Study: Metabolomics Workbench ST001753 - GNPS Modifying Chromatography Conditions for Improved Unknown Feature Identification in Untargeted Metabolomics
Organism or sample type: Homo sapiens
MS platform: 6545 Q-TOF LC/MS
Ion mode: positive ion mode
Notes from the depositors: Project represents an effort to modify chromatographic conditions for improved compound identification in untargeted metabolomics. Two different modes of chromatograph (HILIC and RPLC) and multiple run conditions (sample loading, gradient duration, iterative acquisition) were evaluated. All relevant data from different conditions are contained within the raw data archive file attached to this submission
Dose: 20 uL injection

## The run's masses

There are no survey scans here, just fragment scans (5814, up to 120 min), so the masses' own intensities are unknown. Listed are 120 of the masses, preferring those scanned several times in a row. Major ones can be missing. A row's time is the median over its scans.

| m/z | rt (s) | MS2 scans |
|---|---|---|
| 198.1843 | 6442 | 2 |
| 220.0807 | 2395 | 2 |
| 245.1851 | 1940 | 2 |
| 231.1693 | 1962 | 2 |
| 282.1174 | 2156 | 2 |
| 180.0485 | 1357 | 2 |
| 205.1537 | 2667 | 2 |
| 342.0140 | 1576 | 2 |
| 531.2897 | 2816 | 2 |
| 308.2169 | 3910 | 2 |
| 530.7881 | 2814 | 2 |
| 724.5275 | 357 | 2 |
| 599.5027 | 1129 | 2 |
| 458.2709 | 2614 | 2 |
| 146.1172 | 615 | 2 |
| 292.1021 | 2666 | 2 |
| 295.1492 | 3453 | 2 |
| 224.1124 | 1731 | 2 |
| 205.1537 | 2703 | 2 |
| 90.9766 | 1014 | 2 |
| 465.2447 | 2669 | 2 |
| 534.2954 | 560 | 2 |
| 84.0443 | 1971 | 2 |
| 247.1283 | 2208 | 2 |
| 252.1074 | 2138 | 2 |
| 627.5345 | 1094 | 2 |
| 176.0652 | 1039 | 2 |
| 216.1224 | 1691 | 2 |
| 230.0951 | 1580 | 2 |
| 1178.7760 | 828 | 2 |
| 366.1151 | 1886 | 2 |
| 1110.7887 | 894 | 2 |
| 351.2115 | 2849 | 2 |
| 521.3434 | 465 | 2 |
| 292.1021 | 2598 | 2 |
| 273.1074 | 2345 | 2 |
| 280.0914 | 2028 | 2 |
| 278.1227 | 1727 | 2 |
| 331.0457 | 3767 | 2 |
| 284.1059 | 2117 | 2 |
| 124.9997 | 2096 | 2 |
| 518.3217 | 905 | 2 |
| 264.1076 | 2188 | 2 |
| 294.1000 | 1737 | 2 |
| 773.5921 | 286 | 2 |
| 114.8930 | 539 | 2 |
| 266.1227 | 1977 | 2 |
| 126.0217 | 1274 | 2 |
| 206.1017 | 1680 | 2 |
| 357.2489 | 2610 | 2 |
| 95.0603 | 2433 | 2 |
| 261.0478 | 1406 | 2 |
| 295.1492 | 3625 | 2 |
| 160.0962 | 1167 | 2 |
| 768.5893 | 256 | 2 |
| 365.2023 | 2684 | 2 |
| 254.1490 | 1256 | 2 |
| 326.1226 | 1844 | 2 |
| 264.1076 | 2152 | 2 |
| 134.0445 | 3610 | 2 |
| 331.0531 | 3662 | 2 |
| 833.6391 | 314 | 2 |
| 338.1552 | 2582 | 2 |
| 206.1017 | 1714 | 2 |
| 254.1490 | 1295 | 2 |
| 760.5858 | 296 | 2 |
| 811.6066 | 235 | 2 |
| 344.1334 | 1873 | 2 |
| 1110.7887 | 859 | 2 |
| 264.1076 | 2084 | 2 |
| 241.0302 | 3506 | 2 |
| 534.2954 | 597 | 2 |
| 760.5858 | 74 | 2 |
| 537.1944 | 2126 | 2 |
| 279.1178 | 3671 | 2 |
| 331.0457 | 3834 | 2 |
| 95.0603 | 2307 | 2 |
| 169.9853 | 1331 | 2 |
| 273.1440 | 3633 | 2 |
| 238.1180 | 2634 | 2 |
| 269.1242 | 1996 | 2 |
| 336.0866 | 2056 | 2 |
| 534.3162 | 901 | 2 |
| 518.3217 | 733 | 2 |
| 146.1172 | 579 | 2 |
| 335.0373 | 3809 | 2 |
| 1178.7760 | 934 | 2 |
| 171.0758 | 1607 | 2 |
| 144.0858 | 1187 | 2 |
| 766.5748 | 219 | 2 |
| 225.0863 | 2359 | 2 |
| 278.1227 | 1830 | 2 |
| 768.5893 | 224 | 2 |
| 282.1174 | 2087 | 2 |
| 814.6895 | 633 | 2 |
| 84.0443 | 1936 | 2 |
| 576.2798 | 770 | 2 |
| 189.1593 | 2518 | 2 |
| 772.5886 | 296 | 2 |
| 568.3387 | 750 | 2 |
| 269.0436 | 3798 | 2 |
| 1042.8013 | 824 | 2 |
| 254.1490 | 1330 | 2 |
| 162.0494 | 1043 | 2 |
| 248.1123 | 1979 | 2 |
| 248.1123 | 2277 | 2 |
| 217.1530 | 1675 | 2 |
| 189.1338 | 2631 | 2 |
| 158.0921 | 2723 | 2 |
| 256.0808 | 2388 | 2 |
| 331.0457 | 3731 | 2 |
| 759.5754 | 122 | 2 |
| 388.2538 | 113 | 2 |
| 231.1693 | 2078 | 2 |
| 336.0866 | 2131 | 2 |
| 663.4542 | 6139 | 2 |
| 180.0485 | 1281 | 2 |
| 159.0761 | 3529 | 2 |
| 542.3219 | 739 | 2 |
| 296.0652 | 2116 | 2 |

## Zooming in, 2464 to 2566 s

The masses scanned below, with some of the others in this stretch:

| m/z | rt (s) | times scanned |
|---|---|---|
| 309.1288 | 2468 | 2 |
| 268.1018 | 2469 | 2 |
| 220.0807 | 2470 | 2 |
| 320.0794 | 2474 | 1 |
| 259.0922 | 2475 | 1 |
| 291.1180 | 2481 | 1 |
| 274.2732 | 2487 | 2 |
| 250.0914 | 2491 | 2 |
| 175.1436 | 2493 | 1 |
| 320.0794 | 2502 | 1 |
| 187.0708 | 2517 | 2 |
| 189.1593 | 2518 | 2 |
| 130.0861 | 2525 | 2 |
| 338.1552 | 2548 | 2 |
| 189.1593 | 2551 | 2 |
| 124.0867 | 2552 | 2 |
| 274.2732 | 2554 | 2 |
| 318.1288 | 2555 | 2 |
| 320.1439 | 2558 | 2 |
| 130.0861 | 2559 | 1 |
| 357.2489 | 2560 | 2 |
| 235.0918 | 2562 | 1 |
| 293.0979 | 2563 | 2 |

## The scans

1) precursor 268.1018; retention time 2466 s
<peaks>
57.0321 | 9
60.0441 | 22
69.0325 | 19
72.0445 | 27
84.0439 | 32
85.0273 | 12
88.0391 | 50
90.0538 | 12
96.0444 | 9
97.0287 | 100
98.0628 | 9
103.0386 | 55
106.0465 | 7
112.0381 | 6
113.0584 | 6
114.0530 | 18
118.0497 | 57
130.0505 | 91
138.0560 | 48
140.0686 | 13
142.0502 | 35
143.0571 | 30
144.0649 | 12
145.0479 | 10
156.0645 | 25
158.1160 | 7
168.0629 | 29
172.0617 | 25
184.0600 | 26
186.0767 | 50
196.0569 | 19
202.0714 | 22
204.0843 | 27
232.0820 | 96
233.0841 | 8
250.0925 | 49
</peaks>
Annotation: Likely formula C9H17NO8 ([M+H]+, ion C9H18NO8+). (p = 0.96).
Peak assignments: 250.0925 C9H16NO7+ loss of H2O | 232.0820 C9H14NO6+ loss of 2 H2O | 202.0714 C8H12NO5+ | 186.0767 C8H12NO4+ | 184.0600 C8H10NO4+ | 156.0645 C7H10NO3+ | 144.0649 C6H10NO3+ | 142.0502 C6H8NO3+ | 130.0505 C5H8NO3+ | 118.0497 C4H8NO3+ | 103.0386 C4H7O3+ | 97.0287 C5H5O2+ | 96.0444 C5H6NO+ | 88.0391 C3H6NO2+ | 84.0439 C4H6NO+ | 72.0445 C3H6NO+ | 69.0325 C4H5O+ | 60.0441 C2H6NO+
Structure candidates for C9H17NO8 [M+H]+, most likely first: 11% N-(1-Deoxy-1-fructosyl)serine, O=C(O)C(CO)NCC1(O)OC(CO)C(O)C1O | 89% something else

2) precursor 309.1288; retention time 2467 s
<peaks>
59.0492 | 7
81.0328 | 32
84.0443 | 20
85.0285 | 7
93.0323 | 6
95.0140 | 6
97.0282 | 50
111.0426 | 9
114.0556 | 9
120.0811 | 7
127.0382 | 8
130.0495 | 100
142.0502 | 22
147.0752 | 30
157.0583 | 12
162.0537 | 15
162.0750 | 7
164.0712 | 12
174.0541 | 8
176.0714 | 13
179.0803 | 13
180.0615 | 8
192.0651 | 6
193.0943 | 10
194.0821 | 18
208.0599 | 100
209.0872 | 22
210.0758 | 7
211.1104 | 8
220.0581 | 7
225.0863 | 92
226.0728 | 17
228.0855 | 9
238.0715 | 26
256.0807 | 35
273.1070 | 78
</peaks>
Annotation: Likely formula C11H20N2O8 ([M+H]+, ion C11H21N2O8+). (p = 0.98). Likely class: Carboxylic acids and derivatives.
Peak assignments: 273.1070 C11H17N2O6+ loss of 2 H2O | 256.0807 C11H14NO6+ loss of 2 H2O + NH3 | 238.0715 C11H12NO5+ | 228.0855 C10H14NO5+ | 225.0863 C10H13N2O4+ | 210.0758 C10H12NO4+ | 208.0599 C10H10NO4+ | 194.0821 C10H12NO3+ | 192.0651 C10H10NO3+ | 179.0803 C9H11N2O2+ | 176.0714 C10H10NO2+ | 174.0541 C10H8NO2+ | 164.0712 C9H10NO2+ | 162.0750 C6H12NO4+ | 142.0502 C6H8NO3+ | 130.0495 C5H8NO3+ | 127.0382 C6H7O3+ | 120.0811 C8H10N+ | 114.0556 C5H8NO2+ | 97.0282 C5H5O2+ | 85.0285 C4H5O2+ | 84.0443 C4H6NO+ | 81.0328 C5H5O+ | 59.0492 C3H7O+
Structure candidates for C11H20N2O8 [M+H]+, most likely first: 45% NC(=O)CCC(NCC(=O)C(O)C(O)C(O)CO)C(=O)O | 3% NC(=O)CCC(NC(C=O)C(O)C(O)C(O)CO)C(=O)O (in silico) | 52% something else

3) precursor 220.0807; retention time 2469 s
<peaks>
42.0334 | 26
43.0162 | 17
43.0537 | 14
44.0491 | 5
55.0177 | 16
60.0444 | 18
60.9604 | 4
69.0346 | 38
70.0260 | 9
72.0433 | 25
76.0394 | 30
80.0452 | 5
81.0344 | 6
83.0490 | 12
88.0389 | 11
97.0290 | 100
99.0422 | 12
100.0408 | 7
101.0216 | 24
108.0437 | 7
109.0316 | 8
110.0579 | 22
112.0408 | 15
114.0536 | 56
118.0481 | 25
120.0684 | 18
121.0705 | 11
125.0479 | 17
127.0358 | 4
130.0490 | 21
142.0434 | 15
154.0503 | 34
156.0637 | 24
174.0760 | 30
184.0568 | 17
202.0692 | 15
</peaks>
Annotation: The ion is C8H14NO6+. (p = 0.99).
Peak assignments: 174.0760 C7H12NO4+ loss of CH2O2 | 154.0503 C7H8NO3+ | 130.0490 C5H8NO3+ loss of C3H6O3 | 125.0479 C6H7NO2+• | 108.0437 C6H6NO+ | 97.0290 C5H5O2+ | 88.0389 C3H6NO2+ | 83.0490 C5H7O+ | 81.0344 C5H5O+ | 76.0394 C2H6NO2+ | 72.0433 C3H6NO+ | 60.0444 C2H6NO+ | 55.0177 C3H3O+ | 44.0491 C2H6N+ | 43.0537 C3H7+ | 42.0334 C2H4N+
Structure candidates for C8H15NO7 [M+H-H2O]+, most likely first: 16% O=CC(NCC(=O)O)C(O)C(O)C(O)CO | 9% O=C(O)CNC1C(O)OC(CO)C(O)C1O | 4% NCC(=O)OC(C=O)C(O)C(O)C(O)CO | 71% something else

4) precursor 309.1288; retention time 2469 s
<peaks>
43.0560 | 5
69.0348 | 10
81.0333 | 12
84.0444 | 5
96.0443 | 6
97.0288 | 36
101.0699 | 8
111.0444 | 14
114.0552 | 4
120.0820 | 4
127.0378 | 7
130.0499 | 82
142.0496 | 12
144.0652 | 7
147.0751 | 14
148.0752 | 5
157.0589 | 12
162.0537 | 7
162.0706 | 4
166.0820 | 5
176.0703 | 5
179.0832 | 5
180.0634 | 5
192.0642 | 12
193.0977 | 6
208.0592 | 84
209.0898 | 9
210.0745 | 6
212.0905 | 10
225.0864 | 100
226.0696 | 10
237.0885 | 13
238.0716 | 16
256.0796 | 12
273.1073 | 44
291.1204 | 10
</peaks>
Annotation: Likely formula C11H20N2O8 ([M+H]+, ion C11H21N2O8+). (p = 0.98).
Peak assignments: 273.1073 C11H17N2O6+ loss of 2 H2O | 238.0716 C11H12NO5+ | 226.0696 C10H12NO5+ | 225.0864 C10H13N2O4+ | 212.0905 C10H14NO4+ | 208.0592 C10H10NO4+ | 193.0977 C10H13N2O2+ | 192.0642 C10H10NO3+ | 176.0703 C10H10NO2+ | 148.0752 C9H10NO+ | 144.0652 C6H10NO3+ | 142.0496 C6H8NO3+ | 130.0499 C5H8NO3+ | 114.0552 C5H8NO2+ | 111.0444 C6H7O2+ | 101.0699 C4H9N2O+ | 97.0288 C5H5O2+ | 96.0443 C5H6NO+ | 84.0444 C4H6NO+ | 81.0333 C5H5O+
Structure candidates for C11H20N2O8 [M+H]+, most likely first: 45% NC(=O)CCC(NCC(=O)C(O)C(O)C(O)CO)C(=O)O | 3% NC(=O)CCC(NC(C=O)C(O)C(O)C(O)CO)C(=O)O (in silico) | 52% something else

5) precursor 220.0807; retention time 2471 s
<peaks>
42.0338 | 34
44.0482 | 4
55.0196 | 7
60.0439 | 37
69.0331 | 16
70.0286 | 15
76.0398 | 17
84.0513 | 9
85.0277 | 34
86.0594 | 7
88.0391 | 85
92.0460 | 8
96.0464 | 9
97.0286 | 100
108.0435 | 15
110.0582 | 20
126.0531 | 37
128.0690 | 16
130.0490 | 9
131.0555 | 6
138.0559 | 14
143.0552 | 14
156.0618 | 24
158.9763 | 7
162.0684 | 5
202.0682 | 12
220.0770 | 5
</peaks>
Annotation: The ion is C8H14NO6+. (p = 0.94).
Peak assignments: 138.0559 C7H8NO2+ | 130.0490 C5H8NO3+ loss of C3H6O3 | 108.0435 C6H6NO+ | 97.0286 C5H5O2+ | 88.0391 C3H6NO2+ | 86.0594 C4H8NO+ | 85.0277 C4H5O2+ | 76.0398 C2H6NO2+ | 70.0286 C3H4NO+ | 69.0331 C4H5O+ | 60.0439 C2H6NO+ | 42.0338 C2H4N+
Structure candidates for C8H15NO7 [M+H-H2O]+, most likely first: 7% N-(1-deoxy-fructopyranos-1-yl)glycine betaine, O=C(O)CNCC1(O)OCC(O)C(O)C1O | 6% N-(1-Deoxy-1-fructosyl)glycine, O=C(O)CNCC1(O)OC(CO)C(O)C1O | 5% Fructosyl-glycine, O=C(O)CNCC(=O)C(O)C(O)C(O)CO | 82% something else

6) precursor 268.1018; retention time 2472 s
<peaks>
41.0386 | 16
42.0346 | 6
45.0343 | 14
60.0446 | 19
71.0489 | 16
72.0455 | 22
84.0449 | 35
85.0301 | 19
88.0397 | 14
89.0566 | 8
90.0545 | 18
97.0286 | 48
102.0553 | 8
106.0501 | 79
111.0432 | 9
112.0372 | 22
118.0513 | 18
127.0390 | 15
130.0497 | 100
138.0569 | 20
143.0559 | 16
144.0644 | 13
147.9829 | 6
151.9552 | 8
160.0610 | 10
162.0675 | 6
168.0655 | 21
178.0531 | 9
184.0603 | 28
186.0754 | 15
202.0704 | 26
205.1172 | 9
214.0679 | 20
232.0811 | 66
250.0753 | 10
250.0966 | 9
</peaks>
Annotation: Likely formula C9H17NO8 ([M+H]+, ion C9H18NO8+). (p = 0.93).
Peak assignments: 232.0811 C9H14NO6+ loss of 2 H2O | 202.0704 C8H12NO5+ | 186.0754 C8H12NO4+ | 184.0603 C8H10NO4+ | 168.0655 C8H10NO3+ | 160.0610 C6H10NO4+ | 144.0644 C6H10NO3+ | 130.0497 C5H8NO3+ | 127.0390 C6H7O3+ | 111.0432 C6H7O2+ | 106.0501 C3H8NO3+ | 102.0553 C4H8NO2+ | 97.0286 C5H5O2+ | 90.0545 C3H8NO2+ | 88.0397 C3H6NO2+ | 84.0449 C4H6NO+ | 71.0489 C4H7O+ | 60.0446 C2H6NO+ | 45.0343 C2H5O+ | 42.0346 C2H4N+ | 41.0386 C3H5+
Structure candidates for C9H17NO8 [M+H]+, most likely first: 11% N-(1-Deoxy-1-fructosyl)serine, O=C(O)C(CO)NCC1(O)OC(CO)C(O)C1O | 89% something else

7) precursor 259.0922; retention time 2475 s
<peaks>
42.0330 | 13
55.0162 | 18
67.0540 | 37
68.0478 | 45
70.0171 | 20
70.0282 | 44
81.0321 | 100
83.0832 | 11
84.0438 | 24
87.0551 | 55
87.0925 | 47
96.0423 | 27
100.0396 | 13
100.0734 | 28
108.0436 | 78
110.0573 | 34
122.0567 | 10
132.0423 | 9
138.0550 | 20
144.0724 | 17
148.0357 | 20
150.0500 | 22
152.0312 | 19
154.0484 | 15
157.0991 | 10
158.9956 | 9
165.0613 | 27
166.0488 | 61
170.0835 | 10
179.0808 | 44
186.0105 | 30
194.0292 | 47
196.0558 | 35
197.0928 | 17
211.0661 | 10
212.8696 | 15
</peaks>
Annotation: Tentative composition C10H15N2O6+. (p = 0.75).
Peak assignments: 197.0928 C9H13N2O3+ loss of CH2O3 | 179.0808 C9H11N2O2+ loss of CH4O4 | 166.0488 C8H8NO3+ loss of C2H7NO3 | 138.0550 C7H8NO2+ | 108.0436 C6H6NO+ | 100.0396 C4H6NO2+ | 87.0925 C4H11N2+ | 87.0551 C3H7N2O+ | 84.0438 C4H6NO+ | 70.0282 C3H4NO+ | 67.0540 C5H7+ | 42.0330 C2H4N+
Structure candidates for C10H14N2O6 [M+H]+, most likely first: 7% CN1C(=O)OC2C(O)C3OC(=O)N(C)C3C(O)C21 | 5% CN1C(=O)OC2C1C(O)C(O)C1OC(=O)N(C)C12 | 88% something else

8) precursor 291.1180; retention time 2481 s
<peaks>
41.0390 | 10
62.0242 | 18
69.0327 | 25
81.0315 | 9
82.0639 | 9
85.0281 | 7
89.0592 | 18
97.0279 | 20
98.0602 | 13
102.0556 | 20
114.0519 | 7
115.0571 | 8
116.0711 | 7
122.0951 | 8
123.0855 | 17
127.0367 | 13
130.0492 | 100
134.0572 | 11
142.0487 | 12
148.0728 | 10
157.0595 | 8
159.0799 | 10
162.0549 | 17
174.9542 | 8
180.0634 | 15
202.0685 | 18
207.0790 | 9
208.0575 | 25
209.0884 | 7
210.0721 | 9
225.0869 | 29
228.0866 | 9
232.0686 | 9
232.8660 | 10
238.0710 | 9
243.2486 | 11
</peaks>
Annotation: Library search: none. Formula: undetermined. Low-mass fragments fit 130.0492 C5H8NO3+, 116.0711 C5H10NO2+, 102.0556 C4H8NO2+, 89.0592 C4H9O2+, 85.0281 C4H5O2+, 41.0390 C3H5+. Possible markers: 89.0592 (polyethylene glycol unit).

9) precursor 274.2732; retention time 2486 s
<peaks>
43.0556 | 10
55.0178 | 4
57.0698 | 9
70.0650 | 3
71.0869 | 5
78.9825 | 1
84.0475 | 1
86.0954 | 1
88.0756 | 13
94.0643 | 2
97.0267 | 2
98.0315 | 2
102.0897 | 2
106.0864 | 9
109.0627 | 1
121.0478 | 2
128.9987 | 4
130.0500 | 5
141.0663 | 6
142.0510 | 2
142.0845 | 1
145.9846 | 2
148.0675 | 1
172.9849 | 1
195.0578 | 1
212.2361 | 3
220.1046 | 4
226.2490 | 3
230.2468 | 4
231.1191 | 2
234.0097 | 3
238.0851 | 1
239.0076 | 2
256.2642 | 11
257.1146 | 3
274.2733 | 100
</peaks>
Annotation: Tentatively Lauryldiethanolamine, CCCCCCCCCCCCN(CCO)CCO or a related isomer (C16H35NO2, [M+H]+).

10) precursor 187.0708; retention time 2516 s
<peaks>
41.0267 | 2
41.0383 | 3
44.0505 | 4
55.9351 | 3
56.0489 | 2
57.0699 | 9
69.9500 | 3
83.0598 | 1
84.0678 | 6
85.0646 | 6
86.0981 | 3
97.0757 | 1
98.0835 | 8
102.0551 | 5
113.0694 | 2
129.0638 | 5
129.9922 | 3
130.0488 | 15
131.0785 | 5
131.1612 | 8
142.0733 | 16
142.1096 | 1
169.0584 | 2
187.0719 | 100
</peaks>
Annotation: Likely formula C7H10N2O4 ([M+H]+, ion C7H11N2O4+). (p = 0.70).
Peak assignments: 187.0719 C7H11N2O4+ precursor | 130.0488 C5H8NO3+ loss of C2H3NO | 102.0551 C4H8NO2+ loss of C3H3NO2 | 97.0757 C5H9N2+ loss of C2H2O4 | 85.0646 C5H9O+ | 83.0598 C4H7N2+ | 57.0699 C4H9+ | 56.0489 C3H6N+ | 41.0383 C3H5+

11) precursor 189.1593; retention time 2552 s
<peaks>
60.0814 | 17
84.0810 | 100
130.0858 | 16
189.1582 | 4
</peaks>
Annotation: Neutral formula C9H20N2O2 ([M+H]+); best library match Nepsilon,nepsilon,nepsilon-trimethyllysine, SMILES C[N+](C)(C)CCCCC(N)C(=O)[O-].
Peak assignments: 189.1582 C9H21N2O2+ precursor | 130.0858 C6H12NO2+ loss of C3H9N | 84.0810 C5H10N+ | 60.0814 C3H10N+ protonated trimethylamine

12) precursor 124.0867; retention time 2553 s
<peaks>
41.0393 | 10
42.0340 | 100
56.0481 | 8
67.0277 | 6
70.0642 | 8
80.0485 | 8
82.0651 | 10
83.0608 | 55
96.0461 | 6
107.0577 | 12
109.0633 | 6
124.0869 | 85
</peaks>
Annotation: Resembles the [M+H]+ spectrum of 2,3,5-Trimethylpyrazine (Cc1cnc(C)c(C)n1, m/z 123.0917); the precursor differs by +N -CH. So [M+H]+ of C6H9N3. The scaffold is a hypothesis.
Peak assignments: 124.0869 C6H10N3+ precursor | 83.0608 C4H7N2+ loss of C2H3N | 82.0651 C5H8N+ loss of CH2N2 | 80.0485 C5H6N+ loss of CH4N2 | 42.0340 C2H4N+ loss of C4H6N2 | 41.0393 C3H5+ loss of C3H5N3

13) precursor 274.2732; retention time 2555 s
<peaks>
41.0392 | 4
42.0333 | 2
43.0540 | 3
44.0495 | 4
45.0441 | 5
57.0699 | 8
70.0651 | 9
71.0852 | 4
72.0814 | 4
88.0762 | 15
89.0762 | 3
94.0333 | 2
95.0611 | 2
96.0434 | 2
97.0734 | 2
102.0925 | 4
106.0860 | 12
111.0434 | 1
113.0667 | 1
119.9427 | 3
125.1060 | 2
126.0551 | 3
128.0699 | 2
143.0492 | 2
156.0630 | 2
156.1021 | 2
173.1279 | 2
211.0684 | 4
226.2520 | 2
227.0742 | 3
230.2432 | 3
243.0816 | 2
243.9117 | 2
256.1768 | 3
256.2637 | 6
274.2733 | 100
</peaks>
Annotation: The ion is C16H36NO2+. (p = 1.00).
Peak assignments: 274.2733 C16H36NO2+ precursor | 256.2637 C16H34NO+ loss of H2O | 226.2520 C15H32N+ loss of CH4O2 | 71.0852 C5H11+ | 57.0699 C4H9+ | 43.0540 C3H7+ | 41.0392 C3H5+

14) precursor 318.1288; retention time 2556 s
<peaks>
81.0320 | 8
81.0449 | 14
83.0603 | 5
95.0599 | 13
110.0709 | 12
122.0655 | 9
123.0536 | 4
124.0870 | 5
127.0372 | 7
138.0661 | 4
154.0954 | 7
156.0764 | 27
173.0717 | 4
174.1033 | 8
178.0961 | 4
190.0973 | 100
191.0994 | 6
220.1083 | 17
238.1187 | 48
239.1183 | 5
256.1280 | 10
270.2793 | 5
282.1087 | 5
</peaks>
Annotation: Likely formula C12H19N3O7 ([M+H]+, ion C12H20N3O7+). (p = 0.96).
Peak assignments: 282.1087 C12H16N3O5+ loss of 2 H2O | 256.1280 C11H18N3O4+ loss of CH2O3 | 238.1187 C11H16N3O3+ loss of CH4O4 | 220.1083 C11H14N3O2+ | 190.0973 C10H12N3O+ | 174.1033 C10H12N3+ | 173.0717 C10H9N2O+ | 156.0764 C6H10N3O2+ | 138.0661 C6H8N3O+ | 124.0870 C6H10N3+ | 110.0709 C5H8N3+ | 95.0599 C5H7N2+ | 83.0603 C4H7N2+ | 81.0449 C4H5N2+
Structure candidates for C12H19N3O7 [M+H]+, most likely first: 20% <small>D</small>-Fructose-<small>L</small>-histidine, O=C(O)C(Cc1cnc[nH]1)NCC(=O)C(O)C(O)C(O)CO | 12% N-(1-Deoxy-1-fructosyl)histidine, O=C(O)C(Cc1c[nH]cn1)NCC1(O)OC(CO)C(O)C1O | 5% O=C(O)C(Cc1cnc[nH]1)NCC1(O)OCC(O)C(O)C1O | 63% something else

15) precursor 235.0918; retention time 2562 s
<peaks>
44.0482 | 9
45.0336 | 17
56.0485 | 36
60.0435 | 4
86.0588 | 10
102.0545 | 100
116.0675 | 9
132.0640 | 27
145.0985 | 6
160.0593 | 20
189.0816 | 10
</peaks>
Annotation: [M+H]+ of C8H14N2O6; best candidate, uncertain: Ethylenediaminetriacetic acid, O=C(O)CNCCN(CC(=O)O)CC(=O)O. (p = 0.68). Likely class: Carboxylic acids and derivatives.
Peak assignments: 160.0593 C6H10NO4+ loss of C2H5NO2 | 102.0545 C4H8NO2+ | 60.0435 C2H6NO+ | 56.0485 C3H6N+ | 45.0336 C2H5O+
Structure candidates for C8H14N2O6 [M+H]+, most likely first: 68% Ethylenediaminetriacetic acid, O=C(O)CNCCN(CC(=O)O)CC(=O)O | 32% something else

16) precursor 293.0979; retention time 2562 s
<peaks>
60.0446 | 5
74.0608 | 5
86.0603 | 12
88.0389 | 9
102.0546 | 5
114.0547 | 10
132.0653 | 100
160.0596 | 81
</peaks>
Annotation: [M+H]+, C10H16N2O8, O=C(O)CN(CCN(CC(=O)O)CC(=O)O)CC(=O)O, EDTA [level 2].
Peak assignments: 160.0596 C6H10NO4+ | 132.0653 C5H10NO3+ | 114.0547 C5H8NO2+ | 102.0546 C4H8NO2+ | 88.0389 C3H6NO2+ | 86.0603 C4H8NO+ | 74.0608 C3H8NO+ | 60.0446 C2H6NO+

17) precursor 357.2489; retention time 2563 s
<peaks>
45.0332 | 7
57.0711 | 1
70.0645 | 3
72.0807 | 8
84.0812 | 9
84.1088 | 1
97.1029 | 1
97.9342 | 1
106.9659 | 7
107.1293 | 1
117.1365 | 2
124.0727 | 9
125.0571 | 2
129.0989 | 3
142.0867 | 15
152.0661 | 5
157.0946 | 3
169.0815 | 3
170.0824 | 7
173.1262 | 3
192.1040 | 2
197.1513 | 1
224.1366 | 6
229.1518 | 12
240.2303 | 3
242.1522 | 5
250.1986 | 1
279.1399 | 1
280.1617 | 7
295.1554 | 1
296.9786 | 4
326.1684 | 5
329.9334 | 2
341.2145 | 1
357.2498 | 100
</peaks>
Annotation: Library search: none. Formula: undetermined. Low-mass fragments fit 142.0867 C7H12NO2+, 84.0812 C5H10N+, 72.0807 C4H10N+, 70.0645 C4H8N+, 45.0332 C2H5O+. Possible markers: 84.0812 (lysine or pipecolate immonium), 70.0645 (proline immonium).

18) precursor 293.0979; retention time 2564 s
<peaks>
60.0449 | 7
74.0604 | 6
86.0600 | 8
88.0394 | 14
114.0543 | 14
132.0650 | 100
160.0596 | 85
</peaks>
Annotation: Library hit: EDTA; C10H16N2O8; [M+H]+; O=C(O)CN(CCN(CC(=O)O)CC(=O)O)CC(=O)O.
Peak assignments: 160.0596 C6H10NO4+ | 132.0650 C5H10NO3+ | 114.0543 C5H8NO2+ | 88.0394 C3H6NO2+ | 86.0600 C4H8NO+ | 74.0604 C3H8NO+ | 60.0449 C2H6NO+

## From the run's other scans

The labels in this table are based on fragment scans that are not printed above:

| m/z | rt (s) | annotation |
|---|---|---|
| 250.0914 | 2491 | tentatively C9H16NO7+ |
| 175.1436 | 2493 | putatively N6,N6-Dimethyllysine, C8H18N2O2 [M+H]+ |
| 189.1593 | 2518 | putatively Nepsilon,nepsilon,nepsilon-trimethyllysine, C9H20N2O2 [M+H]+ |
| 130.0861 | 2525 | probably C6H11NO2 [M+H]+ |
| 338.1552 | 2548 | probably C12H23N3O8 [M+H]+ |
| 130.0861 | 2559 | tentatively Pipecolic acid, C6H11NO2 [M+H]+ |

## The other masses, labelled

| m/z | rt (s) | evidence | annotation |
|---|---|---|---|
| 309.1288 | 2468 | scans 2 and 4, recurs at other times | probably C11H20N2O8 [M+H]+ (perhaps background, or a peak's tail) |
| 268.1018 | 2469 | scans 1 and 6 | probably C9H17NO8 [M+H]+ |
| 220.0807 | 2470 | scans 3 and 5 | C8H14NO6+ |
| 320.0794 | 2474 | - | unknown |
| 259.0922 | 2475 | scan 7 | tentatively C10H15N2O6+ |
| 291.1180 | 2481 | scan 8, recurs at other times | unknown (perhaps background, or a peak's tail) |
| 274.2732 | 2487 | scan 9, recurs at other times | tentatively Lauryldiethanolamine or an isomer, C16H35NO2 [M+H]+, usually a lab contaminant (perhaps background, or a peak's tail) |
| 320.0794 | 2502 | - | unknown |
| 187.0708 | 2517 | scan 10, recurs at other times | probably C7H10N2O4 [M+H]+ (perhaps background, or a peak's tail) |
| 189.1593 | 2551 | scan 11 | putatively Nepsilon,nepsilon,nepsilon-trimethyllysine, C9H20N2O2 [M+H]+ |
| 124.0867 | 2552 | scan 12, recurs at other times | probably C6H9N3 [M+H]+ (perhaps background, or a peak's tail) |
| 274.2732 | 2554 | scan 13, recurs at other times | C16H36NO2+ (perhaps background, or a peak's tail) |
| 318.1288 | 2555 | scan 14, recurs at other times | probably C12H19N3O7 [M+H]+ (perhaps background, or a peak's tail) |
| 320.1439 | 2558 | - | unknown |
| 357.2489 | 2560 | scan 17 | unknown |
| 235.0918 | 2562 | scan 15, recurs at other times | tentatively Ethylenediaminetriacetic acid, C8H14N2O6 [M+H]+ (perhaps background, or a peak's tail) |
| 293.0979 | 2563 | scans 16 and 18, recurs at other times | putatively EDTA, C10H16N2O8 [M+H]+, usually a lab contaminant (perhaps background, or a peak's tail) |